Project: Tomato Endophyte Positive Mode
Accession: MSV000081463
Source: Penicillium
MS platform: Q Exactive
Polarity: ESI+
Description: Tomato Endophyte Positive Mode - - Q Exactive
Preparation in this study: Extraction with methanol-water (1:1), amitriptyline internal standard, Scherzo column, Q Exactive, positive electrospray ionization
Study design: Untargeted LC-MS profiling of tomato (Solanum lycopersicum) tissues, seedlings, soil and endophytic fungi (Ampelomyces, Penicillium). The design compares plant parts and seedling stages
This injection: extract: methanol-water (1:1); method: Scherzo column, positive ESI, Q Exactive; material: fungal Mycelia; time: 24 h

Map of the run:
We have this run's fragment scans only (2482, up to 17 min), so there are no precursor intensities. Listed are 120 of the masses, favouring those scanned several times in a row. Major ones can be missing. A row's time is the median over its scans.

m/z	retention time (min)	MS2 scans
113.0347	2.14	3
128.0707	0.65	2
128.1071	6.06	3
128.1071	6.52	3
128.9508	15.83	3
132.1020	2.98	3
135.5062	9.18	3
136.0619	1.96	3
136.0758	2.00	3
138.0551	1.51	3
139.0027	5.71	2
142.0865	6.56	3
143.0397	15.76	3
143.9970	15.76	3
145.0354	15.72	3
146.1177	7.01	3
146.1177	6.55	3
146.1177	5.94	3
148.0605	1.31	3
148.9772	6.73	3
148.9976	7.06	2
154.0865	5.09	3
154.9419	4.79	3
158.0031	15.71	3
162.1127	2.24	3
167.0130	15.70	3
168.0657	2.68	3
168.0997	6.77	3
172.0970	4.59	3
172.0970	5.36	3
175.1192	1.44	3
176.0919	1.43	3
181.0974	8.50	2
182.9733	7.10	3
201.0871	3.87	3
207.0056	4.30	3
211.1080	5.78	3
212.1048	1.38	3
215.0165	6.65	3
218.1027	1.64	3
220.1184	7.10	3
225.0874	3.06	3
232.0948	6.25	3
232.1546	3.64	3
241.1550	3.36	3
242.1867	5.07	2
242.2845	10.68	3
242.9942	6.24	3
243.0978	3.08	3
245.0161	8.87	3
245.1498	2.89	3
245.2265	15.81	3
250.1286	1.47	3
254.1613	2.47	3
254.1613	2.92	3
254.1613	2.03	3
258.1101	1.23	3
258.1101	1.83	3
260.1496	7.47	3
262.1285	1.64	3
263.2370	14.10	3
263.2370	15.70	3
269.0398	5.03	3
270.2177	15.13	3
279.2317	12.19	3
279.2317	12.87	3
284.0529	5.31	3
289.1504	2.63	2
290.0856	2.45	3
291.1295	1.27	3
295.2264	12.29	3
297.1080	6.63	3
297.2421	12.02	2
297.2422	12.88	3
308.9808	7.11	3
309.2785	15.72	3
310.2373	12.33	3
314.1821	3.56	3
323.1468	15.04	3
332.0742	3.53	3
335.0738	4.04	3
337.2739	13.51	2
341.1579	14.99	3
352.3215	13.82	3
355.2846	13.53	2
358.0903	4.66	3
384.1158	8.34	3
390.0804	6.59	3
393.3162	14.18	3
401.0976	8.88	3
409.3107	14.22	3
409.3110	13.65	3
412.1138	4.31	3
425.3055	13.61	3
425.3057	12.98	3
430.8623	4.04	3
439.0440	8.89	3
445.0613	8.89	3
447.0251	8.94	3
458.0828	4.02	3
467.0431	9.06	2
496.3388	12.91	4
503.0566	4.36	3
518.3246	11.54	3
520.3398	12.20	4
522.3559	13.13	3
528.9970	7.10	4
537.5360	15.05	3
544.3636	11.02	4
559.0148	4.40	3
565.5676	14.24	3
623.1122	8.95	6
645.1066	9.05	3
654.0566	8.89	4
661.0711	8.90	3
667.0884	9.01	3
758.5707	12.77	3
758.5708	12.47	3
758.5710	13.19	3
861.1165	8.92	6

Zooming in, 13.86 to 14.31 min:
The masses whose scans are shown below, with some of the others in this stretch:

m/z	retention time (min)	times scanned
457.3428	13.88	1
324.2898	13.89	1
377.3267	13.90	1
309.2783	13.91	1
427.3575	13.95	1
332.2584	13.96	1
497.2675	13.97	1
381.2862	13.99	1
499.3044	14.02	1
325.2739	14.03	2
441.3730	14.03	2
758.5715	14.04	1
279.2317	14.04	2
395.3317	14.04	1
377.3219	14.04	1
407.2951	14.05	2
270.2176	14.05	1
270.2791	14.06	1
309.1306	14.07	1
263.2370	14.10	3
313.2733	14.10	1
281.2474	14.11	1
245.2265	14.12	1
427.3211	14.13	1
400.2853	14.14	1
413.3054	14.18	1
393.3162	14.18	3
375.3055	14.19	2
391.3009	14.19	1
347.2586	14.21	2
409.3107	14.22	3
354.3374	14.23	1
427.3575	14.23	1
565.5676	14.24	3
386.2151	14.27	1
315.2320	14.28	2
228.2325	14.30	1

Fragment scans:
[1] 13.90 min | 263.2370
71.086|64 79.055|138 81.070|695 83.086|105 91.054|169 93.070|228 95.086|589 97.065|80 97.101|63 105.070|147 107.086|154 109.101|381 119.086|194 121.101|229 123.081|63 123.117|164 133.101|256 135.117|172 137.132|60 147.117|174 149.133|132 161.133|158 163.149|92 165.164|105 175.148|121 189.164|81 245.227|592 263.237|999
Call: Composition C18H31O+; not identified further. Class: Fatty Acyls.
Fragment ions:
- m/z 263.237 C18H31O+ precursor
- m/z 245.227 C18H29+ (H2O lost)
- m/z 189.164 C14H21+ (C4H10O lost)
- m/z 175.148 C13H19+ (C5H12O lost)
- m/z 165.164 C12H21+ (C6H10O lost)
- m/z 163.149 C12H19+
- m/z 161.133 C12H17+
- m/z 149.133 C11H17+
- m/z 147.117 C11H15+
- m/z 137.132 C10H17+
- m/z 135.117 C10H15+
- m/z 133.101 C10H13+
- m/z 123.117 C9H15+
- m/z 123.081 C8H11O+
- m/z 121.101 C9H13+
- m/z 119.086 C9H11+
- m/z 109.101 C8H13+
- m/z 107.086 C8H11+
- m/z 105.070 C8H9+
- m/z 97.101 C7H13+
- m/z 97.065 C6H9O+
- m/z 95.086 C7H11+
- m/z 93.070 C7H9+
- m/z 91.054 C7H7+
- m/z 83.086 C6H11+
- m/z 81.070 C6H9+
- m/z 79.055 C6H7+
- m/z 71.086 C5H11+

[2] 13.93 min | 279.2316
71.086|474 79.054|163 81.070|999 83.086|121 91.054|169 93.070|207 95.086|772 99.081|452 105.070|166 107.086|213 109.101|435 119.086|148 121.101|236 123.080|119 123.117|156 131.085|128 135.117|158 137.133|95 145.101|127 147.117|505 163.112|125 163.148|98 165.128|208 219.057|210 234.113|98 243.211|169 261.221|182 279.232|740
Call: Composition C18H31O2+; not identified further.
Fragment ions:
- m/z 279.232 C18H31O2+ precursor
- m/z 261.221 C18H29O+ (H2O lost)
- m/z 243.211 C18H27+ (2 H2O lost)
- m/z 165.128 C11H17O+
- m/z 163.148 C12H19+
- m/z 163.112 C11H15O+
- m/z 147.117 C11H15+
- m/z 145.101 C11H13+
- m/z 137.133 C10H17+
- m/z 135.117 C10H15+
- m/z 131.085 C10H11+
- m/z 123.117 C9H15+
- m/z 123.080 C8H11O+
- m/z 121.101 C9H13+
- m/z 119.086 C9H11+
- m/z 109.101 C8H13+
- m/z 107.086 C8H11+
- m/z 105.070 C8H9+
- m/z 99.081 C6H11O+
- m/z 95.086 C7H11+
- m/z 93.070 C7H9+
- m/z 91.054 C7H7+
- m/z 83.086 C6H11+
- m/z 81.070 C6H9+
- m/z 79.054 C6H7+
- m/z 71.086 C5H11+

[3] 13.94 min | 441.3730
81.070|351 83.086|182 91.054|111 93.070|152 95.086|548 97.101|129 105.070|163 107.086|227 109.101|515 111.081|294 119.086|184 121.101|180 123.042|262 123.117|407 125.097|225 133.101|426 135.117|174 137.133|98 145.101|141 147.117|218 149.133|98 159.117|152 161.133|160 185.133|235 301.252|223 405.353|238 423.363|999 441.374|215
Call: Composition C30H49O2+; not identified further. Class: Steroids and steroid derivatives.
Fragment ions:
- m/z 441.374 C30H49O2+ precursor
- m/z 423.363 C30H47O+ (H2O lost)
- m/z 405.353 C30H45+ (2 H2O lost)
- m/z 301.252 C21H33O+
- m/z 185.133 C14H17+
- m/z 161.133 C12H17+
- m/z 159.117 C12H15+
- m/z 149.133 C11H17+
- m/z 147.117 C11H15+
- m/z 145.101 C11H13+
- m/z 137.133 C10H17+
- m/z 135.117 C10H15+
- m/z 133.101 C10H13+
- m/z 125.097 C8H13O+
- m/z 123.117 C9H15+
- m/z 121.101 C9H13+
- m/z 119.086 C9H11+
- m/z 111.081 C7H11O+
- m/z 109.101 C8H13+
- m/z 107.086 C8H11+
- m/z 105.070 C8H9+
- m/z 97.101 C7H13+
- m/z 95.086 C7H11+
- m/z 93.070 C7H9+
- m/z 91.054 C7H7+
- m/z 83.086 C6H11+
- m/z 81.070 C6H9+

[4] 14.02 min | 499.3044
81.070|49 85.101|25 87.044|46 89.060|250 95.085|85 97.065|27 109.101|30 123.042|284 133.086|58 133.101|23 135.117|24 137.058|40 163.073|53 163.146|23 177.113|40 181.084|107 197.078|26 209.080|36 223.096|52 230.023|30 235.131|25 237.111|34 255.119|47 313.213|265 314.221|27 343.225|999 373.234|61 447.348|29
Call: Fragments with one fitting formula: 133.086 C6H13O3+, 95.085 C7H11+, 89.060 C4H9O2+. Often a marker: 89.060 (polyethylene glycol unit); isomers are possible. No formula scored well. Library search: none.

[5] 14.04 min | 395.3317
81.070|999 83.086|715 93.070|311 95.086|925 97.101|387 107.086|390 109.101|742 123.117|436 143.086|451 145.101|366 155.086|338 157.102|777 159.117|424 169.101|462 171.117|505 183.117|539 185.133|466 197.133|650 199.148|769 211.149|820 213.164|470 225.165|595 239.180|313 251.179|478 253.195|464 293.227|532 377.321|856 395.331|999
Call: Composition C28H43O+; not identified further. Class: Steroids and steroid derivatives.
Fragment ions:
- m/z 395.331 C28H43O+ precursor
- m/z 377.321 C28H41+ (H2O lost)
- m/z 293.227 C22H29+
- m/z 253.195 C19H25+
- m/z 251.179 C19H23+
- m/z 239.180 C18H23+
- m/z 225.165 C17H21+
- m/z 213.164 C16H21+
- m/z 211.149 C16H19+
- m/z 199.148 C15H19+
- m/z 197.133 C15H17+
- m/z 185.133 C14H17+
- m/z 183.117 C14H15+
- m/z 171.117 C13H15+
- m/z 169.101 C13H13+
- m/z 159.117 C12H15+
- m/z 157.102 C12H13+
- m/z 155.086 C12H11+
- m/z 145.101 C11H13+
- m/z 143.086 C11H11+
- m/z 123.117 C9H15+
- m/z 109.101 C8H13+
- m/z 107.086 C8H11+
- m/z 97.101 C7H13+
- m/z 95.086 C7H11+
- m/z 93.070 C7H9+
- m/z 83.086 C6H11+
- m/z 81.070 C6H9+

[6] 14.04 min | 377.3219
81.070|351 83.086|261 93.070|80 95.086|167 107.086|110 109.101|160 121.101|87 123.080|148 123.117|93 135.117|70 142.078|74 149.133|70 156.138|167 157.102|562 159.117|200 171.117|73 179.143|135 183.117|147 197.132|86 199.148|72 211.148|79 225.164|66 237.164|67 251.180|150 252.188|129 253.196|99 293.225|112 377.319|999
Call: Composition C28H41+; not identified further. Class: Steroids and steroid derivatives.
Possible structures (probability):
- CC(C)C(C)C=CC(C)C1CCC2C3=CC=C4C=CCCC4(C)C3=CCC21C as [M+H]+ (0.10)
- 1alpha-hydroxyvitamin D2, C=C1C(=CC=C2CCCC3(C)C2CCC3C(C)C=CC(C)C(C)C)CC(O)CC1O as [M+H-2H2O]+ (0.03)
- something else (0.87)
Fragment ions:
- m/z 377.319 C28H41+ precursor
- m/z 253.196 C19H25+
- m/z 252.188 C19H24+•
- m/z 251.180 C19H23+
- m/z 237.164 C18H21+
- m/z 225.164 C17H21+
- m/z 211.148 C16H19+
- m/z 199.148 C15H19+
- m/z 197.132 C15H17+
- m/z 183.117 C14H15+
- m/z 171.117 C13H15+
- m/z 159.117 C12H15+
- m/z 157.102 C12H13+
- m/z 149.133 C11H17+
- m/z 142.078 C11H10+•
- m/z 135.117 C10H15+
- m/z 123.117 C9H15+
- m/z 121.101 C9H13+
- m/z 109.101 C8H13+
- m/z 107.086 C8H11+
- m/z 95.086 C7H11+
- m/z 93.070 C7H9+
- m/z 83.086 C6H11+
- m/z 81.070 C6H9+

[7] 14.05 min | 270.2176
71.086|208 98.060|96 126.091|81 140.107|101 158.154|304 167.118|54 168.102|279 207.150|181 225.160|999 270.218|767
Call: Likely formula C14H27N3O2 ([M+H]+, ion C14H28N3O2+).
Fragment ions:
- m/z 270.218 C14H28N3O2+ precursor
- m/z 225.160 C12H21N2O2+ (C2H7N lost)
- m/z 207.150 C12H19N2O+
- m/z 168.102 C9H14NO2+
- m/z 167.118 C9H15N2O+
- m/z 158.154 C9H20NO+
- m/z 140.107 C8H14NO+
- m/z 126.091 C7H12NO+
- m/z 98.060 C5H8NO+
- m/z 71.086 C5H11+

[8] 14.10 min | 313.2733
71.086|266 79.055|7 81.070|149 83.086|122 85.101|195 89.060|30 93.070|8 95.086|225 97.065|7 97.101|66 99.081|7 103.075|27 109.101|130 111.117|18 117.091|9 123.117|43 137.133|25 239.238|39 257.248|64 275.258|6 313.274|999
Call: Composition C19H37O3+; not identified further. Class: Glycerolipids.
Fragment ions:
- m/z 313.274 C19H37O3+ precursor
- m/z 257.248 C16H33O2+ (C3H4O lost)
- m/z 239.238 C16H31O+ (C3H6O2 lost)
- m/z 137.133 C10H17+
- m/z 123.117 C9H15+
- m/z 111.117 C8H15+
- m/z 109.101 C8H13+
- m/z 103.075 C5H11O2+
- m/z 97.101 C7H13+
- m/z 95.086 C7H11+
- m/z 85.101 C6H13+
- m/z 83.086 C6H11+
- m/z 81.070 C6H9+
- m/z 71.086 C5H11+

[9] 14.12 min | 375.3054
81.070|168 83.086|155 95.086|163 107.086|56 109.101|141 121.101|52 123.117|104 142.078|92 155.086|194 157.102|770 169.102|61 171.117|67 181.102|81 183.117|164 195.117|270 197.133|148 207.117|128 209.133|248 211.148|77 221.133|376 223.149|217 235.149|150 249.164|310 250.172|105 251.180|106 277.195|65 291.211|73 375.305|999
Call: Composition C28H39+; not identified further.
Fragment ions:
- m/z 375.305 C28H39+ precursor
- m/z 291.211 C22H27+ (C6H12 lost)
- m/z 277.195 C21H25+ (C7H14 lost)
- m/z 251.180 C19H23+
- m/z 250.172 C19H22+•
- m/z 249.164 C19H21+
- m/z 235.149 C18H19+
- m/z 223.149 C17H19+
- m/z 221.133 C17H17+
- m/z 211.148 C16H19+
- m/z 209.133 C16H17+
- m/z 207.117 C16H15+
- m/z 197.133 C15H17+
- m/z 195.117 C15H15+
- m/z 183.117 C14H15+
- m/z 181.102 C14H13+
- m/z 171.117 C13H15+
- m/z 169.102 C13H13+
- m/z 157.102 C12H13+
- m/z 155.086 C12H11+
- m/z 142.078 C11H10+•
- m/z 123.117 C9H15+
- m/z 121.101 C9H13+
- m/z 109.101 C8H13+
- m/z 107.086 C8H11+
- m/z 95.086 C7H11+
- m/z 83.086 C6H11+
- m/z 81.070 C6H9+

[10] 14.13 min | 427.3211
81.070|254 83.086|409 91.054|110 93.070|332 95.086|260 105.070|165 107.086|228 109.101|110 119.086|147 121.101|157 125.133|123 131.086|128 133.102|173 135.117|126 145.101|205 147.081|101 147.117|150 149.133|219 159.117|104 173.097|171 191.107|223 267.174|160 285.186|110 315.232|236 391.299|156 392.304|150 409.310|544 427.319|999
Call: Composition C28H43O3+; not identified further. Class: Steroids and steroid derivatives.
Fragment ions:
- m/z 427.319 C28H43O3+ precursor
- m/z 409.310 C28H41O2+ (H2O lost)
- m/z 391.299 C28H39O+ (2 H2O lost)
- m/z 315.232 C21H31O2+
- m/z 285.186 C19H25O2+
- m/z 267.174 C19H23O+
- m/z 191.107 C12H15O2+
- m/z 173.097 C12H13O+
- m/z 159.117 C12H15+
- m/z 149.133 C11H17+
- m/z 147.117 C11H15+
- m/z 147.081 C10H11O+
- m/z 145.101 C11H13+
- m/z 135.117 C10H15+
- m/z 133.102 C10H13+
- m/z 131.086 C10H11+
- m/z 125.133 C9H17+
- m/z 121.101 C9H13+
- m/z 119.086 C9H11+
- m/z 109.101 C8H13+
- m/z 107.086 C8H11+
- m/z 105.070 C8H9+
- m/z 95.086 C7H11+
- m/z 93.070 C7H9+
- m/z 91.054 C7H7+
- m/z 83.086 C6H11+
- m/z 81.070 C6H9+

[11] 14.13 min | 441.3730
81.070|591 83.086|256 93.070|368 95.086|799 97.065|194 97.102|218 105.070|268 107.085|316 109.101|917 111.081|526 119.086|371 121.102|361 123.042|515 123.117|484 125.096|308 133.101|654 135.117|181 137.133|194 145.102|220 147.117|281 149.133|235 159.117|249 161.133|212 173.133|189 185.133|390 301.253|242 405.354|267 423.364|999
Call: Composition C30H49O2+; not identified further. Class: Steroids and steroid derivatives.
Fragment ions:
- m/z 423.364 C30H47O+ (H2O lost)
- m/z 301.253 C21H33O+
- m/z 185.133 C14H17+
- m/z 173.133 C13H17+
- m/z 161.133 C12H17+
- m/z 159.117 C12H15+
- m/z 149.133 C11H17+
- m/z 147.117 C11H15+
- m/z 145.102 C11H13+
- m/z 137.133 C10H17+
- m/z 135.117 C10H15+
- m/z 133.101 C10H13+
- m/z 125.096 C8H13O+
- m/z 123.117 C9H15+
- m/z 121.102 C9H13+
- m/z 119.086 C9H11+
- m/z 111.081 C7H11O+
- m/z 109.101 C8H13+
- m/z 107.085 C8H11+
- m/z 105.070 C8H9+
- m/z 97.102 C7H13+
- m/z 97.065 C6H9O+
- m/z 95.086 C7H11+
- m/z 93.070 C7H9+
- m/z 83.086 C6H11+
- m/z 81.070 C6H9+

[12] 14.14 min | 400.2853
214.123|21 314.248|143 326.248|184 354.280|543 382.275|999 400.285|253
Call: Composition C25H38NO3+; not identified further.
Fragment ions:
- m/z 400.285 C25H38NO3+ precursor
- m/z 382.275 C25H36NO2+ (H2O lost)
- m/z 354.280 C24H36NO+ (CH2O2 lost)
- m/z 326.248 C22H32NO+ (C3H6O2 lost)
- m/z 314.248 C21H32NO+ (C4H6O2 lost)

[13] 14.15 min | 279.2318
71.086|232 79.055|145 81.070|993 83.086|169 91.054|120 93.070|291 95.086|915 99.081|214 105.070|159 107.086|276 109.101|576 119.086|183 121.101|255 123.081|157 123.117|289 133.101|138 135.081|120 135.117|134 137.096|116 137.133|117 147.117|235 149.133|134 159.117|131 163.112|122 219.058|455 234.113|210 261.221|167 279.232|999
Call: Composition C18H31O2+; not identified further.
Fragment ions:
- m/z 279.232 C18H31O2+ precursor
- m/z 261.221 C18H29O+ (H2O lost)
- m/z 163.112 C11H15O+
- m/z 149.133 C11H17+
- m/z 147.117 C11H15+
- m/z 137.133 C10H17+
- m/z 137.096 C9H13O+
- m/z 135.117 C10H15+
- m/z 135.081 C9H11O+
- m/z 133.101 C10H13+
- m/z 123.117 C9H15+
- m/z 123.081 C8H11O+
- m/z 121.101 C9H13+
- m/z 119.086 C9H11+
- m/z 109.101 C8H13+
- m/z 107.086 C8H11+
- m/z 105.070 C8H9+
- m/z 99.081 C6H11O+
- m/z 95.086 C7H11+
- m/z 93.070 C7H9+
- m/z 91.054 C7H7+
- m/z 83.086 C6H11+
- m/z 81.070 C6H9+
- m/z 79.055 C6H7+
- m/z 71.086 C5H11+

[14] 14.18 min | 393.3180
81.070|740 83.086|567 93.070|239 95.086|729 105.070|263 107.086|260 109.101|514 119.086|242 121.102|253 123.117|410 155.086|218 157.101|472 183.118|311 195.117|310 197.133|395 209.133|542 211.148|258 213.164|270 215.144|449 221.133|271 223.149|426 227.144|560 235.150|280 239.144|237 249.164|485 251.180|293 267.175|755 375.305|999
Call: Composition C28H41O+; not identified further.
Fragment ions:
- m/z 375.305 C28H39+ (H2O lost)
- m/z 267.175 C19H23O+
- m/z 251.180 C19H23+
- m/z 249.164 C19H21+
- m/z 239.144 C17H19O+
- m/z 227.144 C16H19O+
- m/z 223.149 C17H19+
- m/z 221.133 C17H17+
- m/z 215.144 C15H19O+
- m/z 213.164 C16H21+
- m/z 211.148 C16H19+
- m/z 209.133 C16H17+
- m/z 197.133 C15H17+
- m/z 195.117 C15H15+
- m/z 183.118 C14H15+
- m/z 157.101 C12H13+
- m/z 155.086 C12H11+
- m/z 123.117 C9H15+
- m/z 121.102 C9H13+
- m/z 119.086 C9H11+
- m/z 109.101 C8H13+
- m/z 107.086 C8H11+
- m/z 105.070 C8H9+
- m/z 95.086 C7H11+
- m/z 93.070 C7H9+
- m/z 83.086 C6H11+
- m/z 81.070 C6H9+

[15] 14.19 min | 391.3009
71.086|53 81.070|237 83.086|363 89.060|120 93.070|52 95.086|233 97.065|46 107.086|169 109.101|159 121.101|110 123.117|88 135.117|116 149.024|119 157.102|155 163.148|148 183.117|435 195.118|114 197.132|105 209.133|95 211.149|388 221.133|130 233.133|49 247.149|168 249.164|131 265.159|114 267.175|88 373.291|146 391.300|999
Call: Composition C28H39O+; not identified further.
Fragment ions:
- m/z 391.300 C28H39O+ precursor
- m/z 373.291 C28H37+ (H2O lost)
- m/z 267.175 C19H23O+
- m/z 265.159 C19H21O+
- m/z 249.164 C19H21+
- m/z 247.149 C19H19+
- m/z 233.133 C18H17+
- m/z 221.133 C17H17+
- m/z 211.149 C16H19+
- m/z 209.133 C16H17+
- m/z 197.132 C15H17+
- m/z 183.117 C14H15+
- m/z 163.148 C12H19+
- m/z 157.102 C12H13+
- m/z 135.117 C10H15+
- m/z 123.117 C9H15+
- m/z 121.101 C9H13+
- m/z 109.101 C8H13+
- m/z 107.086 C8H11+
- m/z 97.065 C6H9O+
- m/z 95.086 C7H11+
- m/z 93.070 C7H9+
- m/z 83.086 C6H11+
- m/z 81.070 C6H9+
- m/z 71.086 C5H11+

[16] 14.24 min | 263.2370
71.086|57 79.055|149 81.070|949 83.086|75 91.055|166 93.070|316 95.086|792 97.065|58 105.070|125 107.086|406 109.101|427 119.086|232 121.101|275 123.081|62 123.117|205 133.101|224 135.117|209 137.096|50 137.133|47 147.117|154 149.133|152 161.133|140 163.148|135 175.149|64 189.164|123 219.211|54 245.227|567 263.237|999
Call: Composition C18H31O+; not identified further. Class: Fatty Acyls.
Fragment ions:
- m/z 263.237 C18H31O+ precursor
- m/z 245.227 C18H29+ (H2O lost)
- m/z 219.211 C16H27+ (C2H4O lost)
- m/z 189.164 C14H21+ (C4H10O lost)
- m/z 175.149 C13H19+ (C5H12O lost)
- m/z 163.148 C12H19+
- m/z 161.133 C12H17+
- m/z 149.133 C11H17+
- m/z 147.117 C11H15+
- m/z 137.133 C10H17+
- m/z 137.096 C9H13O+
- m/z 135.117 C10H15+
- m/z 133.101 C10H13+
- m/z 123.117 C9H15+
- m/z 123.081 C8H11O+
- m/z 121.101 C9H13+
- m/z 119.086 C9H11+
- m/z 109.101 C8H13+
- m/z 107.086 C8H11+
- m/z 105.070 C8H9+
- m/z 97.065 C6H9O+
- m/z 95.086 C7H11+
- m/z 93.070 C7H9+
- m/z 91.055 C7H7+
- m/z 83.086 C6H11+
- m/z 81.070 C6H9+
- m/z 79.055 C6H7+
- m/z 71.086 C5H11+

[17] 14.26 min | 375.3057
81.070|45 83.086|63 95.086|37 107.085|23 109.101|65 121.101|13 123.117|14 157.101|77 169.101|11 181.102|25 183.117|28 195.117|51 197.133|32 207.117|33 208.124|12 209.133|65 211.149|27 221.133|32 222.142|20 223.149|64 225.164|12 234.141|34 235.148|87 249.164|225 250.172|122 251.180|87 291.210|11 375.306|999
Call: Best ion formula, uncertain: C28H39+. This scan alone may not settle the call.
Fragment ions:
- m/z 375.306 C28H39+ precursor
- m/z 291.210 C22H27+ (C6H12 lost)
- m/z 251.180 C19H23+
- m/z 250.172 C19H22+•
- m/z 249.164 C19H21+
- m/z 235.148 C18H19+
- m/z 234.141 C18H18+•
- m/z 225.164 C17H21+
- m/z 223.149 C17H19+
- m/z 221.133 C17H17+
- m/z 211.149 C16H19+
- m/z 209.133 C16H17+
- m/z 207.117 C16H15+
- m/z 197.133 C15H17+
- m/z 195.117 C15H15+
- m/z 183.117 C14H15+
- m/z 181.102 C14H13+
- m/z 169.101 C13H13+
- m/z 157.101 C12H13+
- m/z 123.117 C9H15+
- m/z 121.101 C9H13+
- m/z 109.101 C8H13+
- m/z 107.085 C8H11+
- m/z 95.086 C7H11+
- m/z 83.086 C6H11+
- m/z 81.070 C6H9+

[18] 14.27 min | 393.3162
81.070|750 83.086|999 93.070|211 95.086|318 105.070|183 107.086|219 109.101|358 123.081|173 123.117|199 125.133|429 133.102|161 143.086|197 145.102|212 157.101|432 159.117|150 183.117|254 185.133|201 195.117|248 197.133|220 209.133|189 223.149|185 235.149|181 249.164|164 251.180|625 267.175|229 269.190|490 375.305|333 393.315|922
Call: Composition C28H41O+; not identified further. Class: Steroids and steroid derivatives.
Fragment ions:
- m/z 393.315 C28H41O+ precursor
- m/z 375.305 C28H39+ (H2O lost)
- m/z 269.190 C19H25O+
- m/z 267.175 C19H23O+
- m/z 251.180 C19H23+
- m/z 249.164 C19H21+
- m/z 235.149 C18H19+
- m/z 223.149 C17H19+
- m/z 209.133 C16H17+
- m/z 197.133 C15H17+
- m/z 195.117 C15H15+
- m/z 185.133 C14H17+
- m/z 183.117 C14H15+
- m/z 159.117 C12H15+
- m/z 157.101 C12H13+
- m/z 145.102 C11H13+
- m/z 143.086 C11H11+
- m/z 133.102 C10H13+
- m/z 125.133 C9H17+
- m/z 123.117 C9H15+
- m/z 123.081 C8H11O+
- m/z 109.101 C8H13+
- m/z 107.086 C8H11+
- m/z 105.070 C8H9+
- m/z 95.086 C7H11+
- m/z 93.070 C7H9+
- m/z 83.086 C6H11+
- m/z 81.070 C6H9+

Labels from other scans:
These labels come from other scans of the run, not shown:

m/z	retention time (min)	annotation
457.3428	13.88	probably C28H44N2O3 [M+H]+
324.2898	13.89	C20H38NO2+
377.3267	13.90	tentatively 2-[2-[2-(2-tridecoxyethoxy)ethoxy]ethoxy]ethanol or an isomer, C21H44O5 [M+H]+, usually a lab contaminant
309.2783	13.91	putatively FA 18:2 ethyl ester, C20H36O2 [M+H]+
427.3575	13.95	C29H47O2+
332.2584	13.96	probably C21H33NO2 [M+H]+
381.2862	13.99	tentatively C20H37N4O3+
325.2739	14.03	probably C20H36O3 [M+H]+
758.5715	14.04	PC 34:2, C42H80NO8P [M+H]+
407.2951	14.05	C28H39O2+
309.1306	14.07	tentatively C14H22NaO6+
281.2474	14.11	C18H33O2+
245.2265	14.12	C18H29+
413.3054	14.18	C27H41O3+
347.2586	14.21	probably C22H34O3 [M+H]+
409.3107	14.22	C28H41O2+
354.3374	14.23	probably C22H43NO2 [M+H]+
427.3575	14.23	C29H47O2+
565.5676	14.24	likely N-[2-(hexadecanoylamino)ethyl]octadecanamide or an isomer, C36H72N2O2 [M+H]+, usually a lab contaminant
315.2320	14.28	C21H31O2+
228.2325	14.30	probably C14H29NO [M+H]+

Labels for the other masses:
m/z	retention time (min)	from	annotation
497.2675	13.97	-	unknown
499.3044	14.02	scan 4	unknown
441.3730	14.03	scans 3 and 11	C30H49O2+
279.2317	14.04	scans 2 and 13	C18H31O2+
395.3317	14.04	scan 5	C28H43O+
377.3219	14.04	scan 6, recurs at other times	C28H41+ (perhaps background, or a peak's tail)
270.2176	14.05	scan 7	probably C14H27N3O2 [M+H]+
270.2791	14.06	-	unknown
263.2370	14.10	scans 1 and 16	C18H31O+
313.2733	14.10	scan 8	C19H37O3+
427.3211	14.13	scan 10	C28H43O3+
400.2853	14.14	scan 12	C25H38NO3+
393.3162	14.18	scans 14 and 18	C28H41O+
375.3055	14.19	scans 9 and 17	C28H39+
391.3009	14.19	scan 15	C28H39O+
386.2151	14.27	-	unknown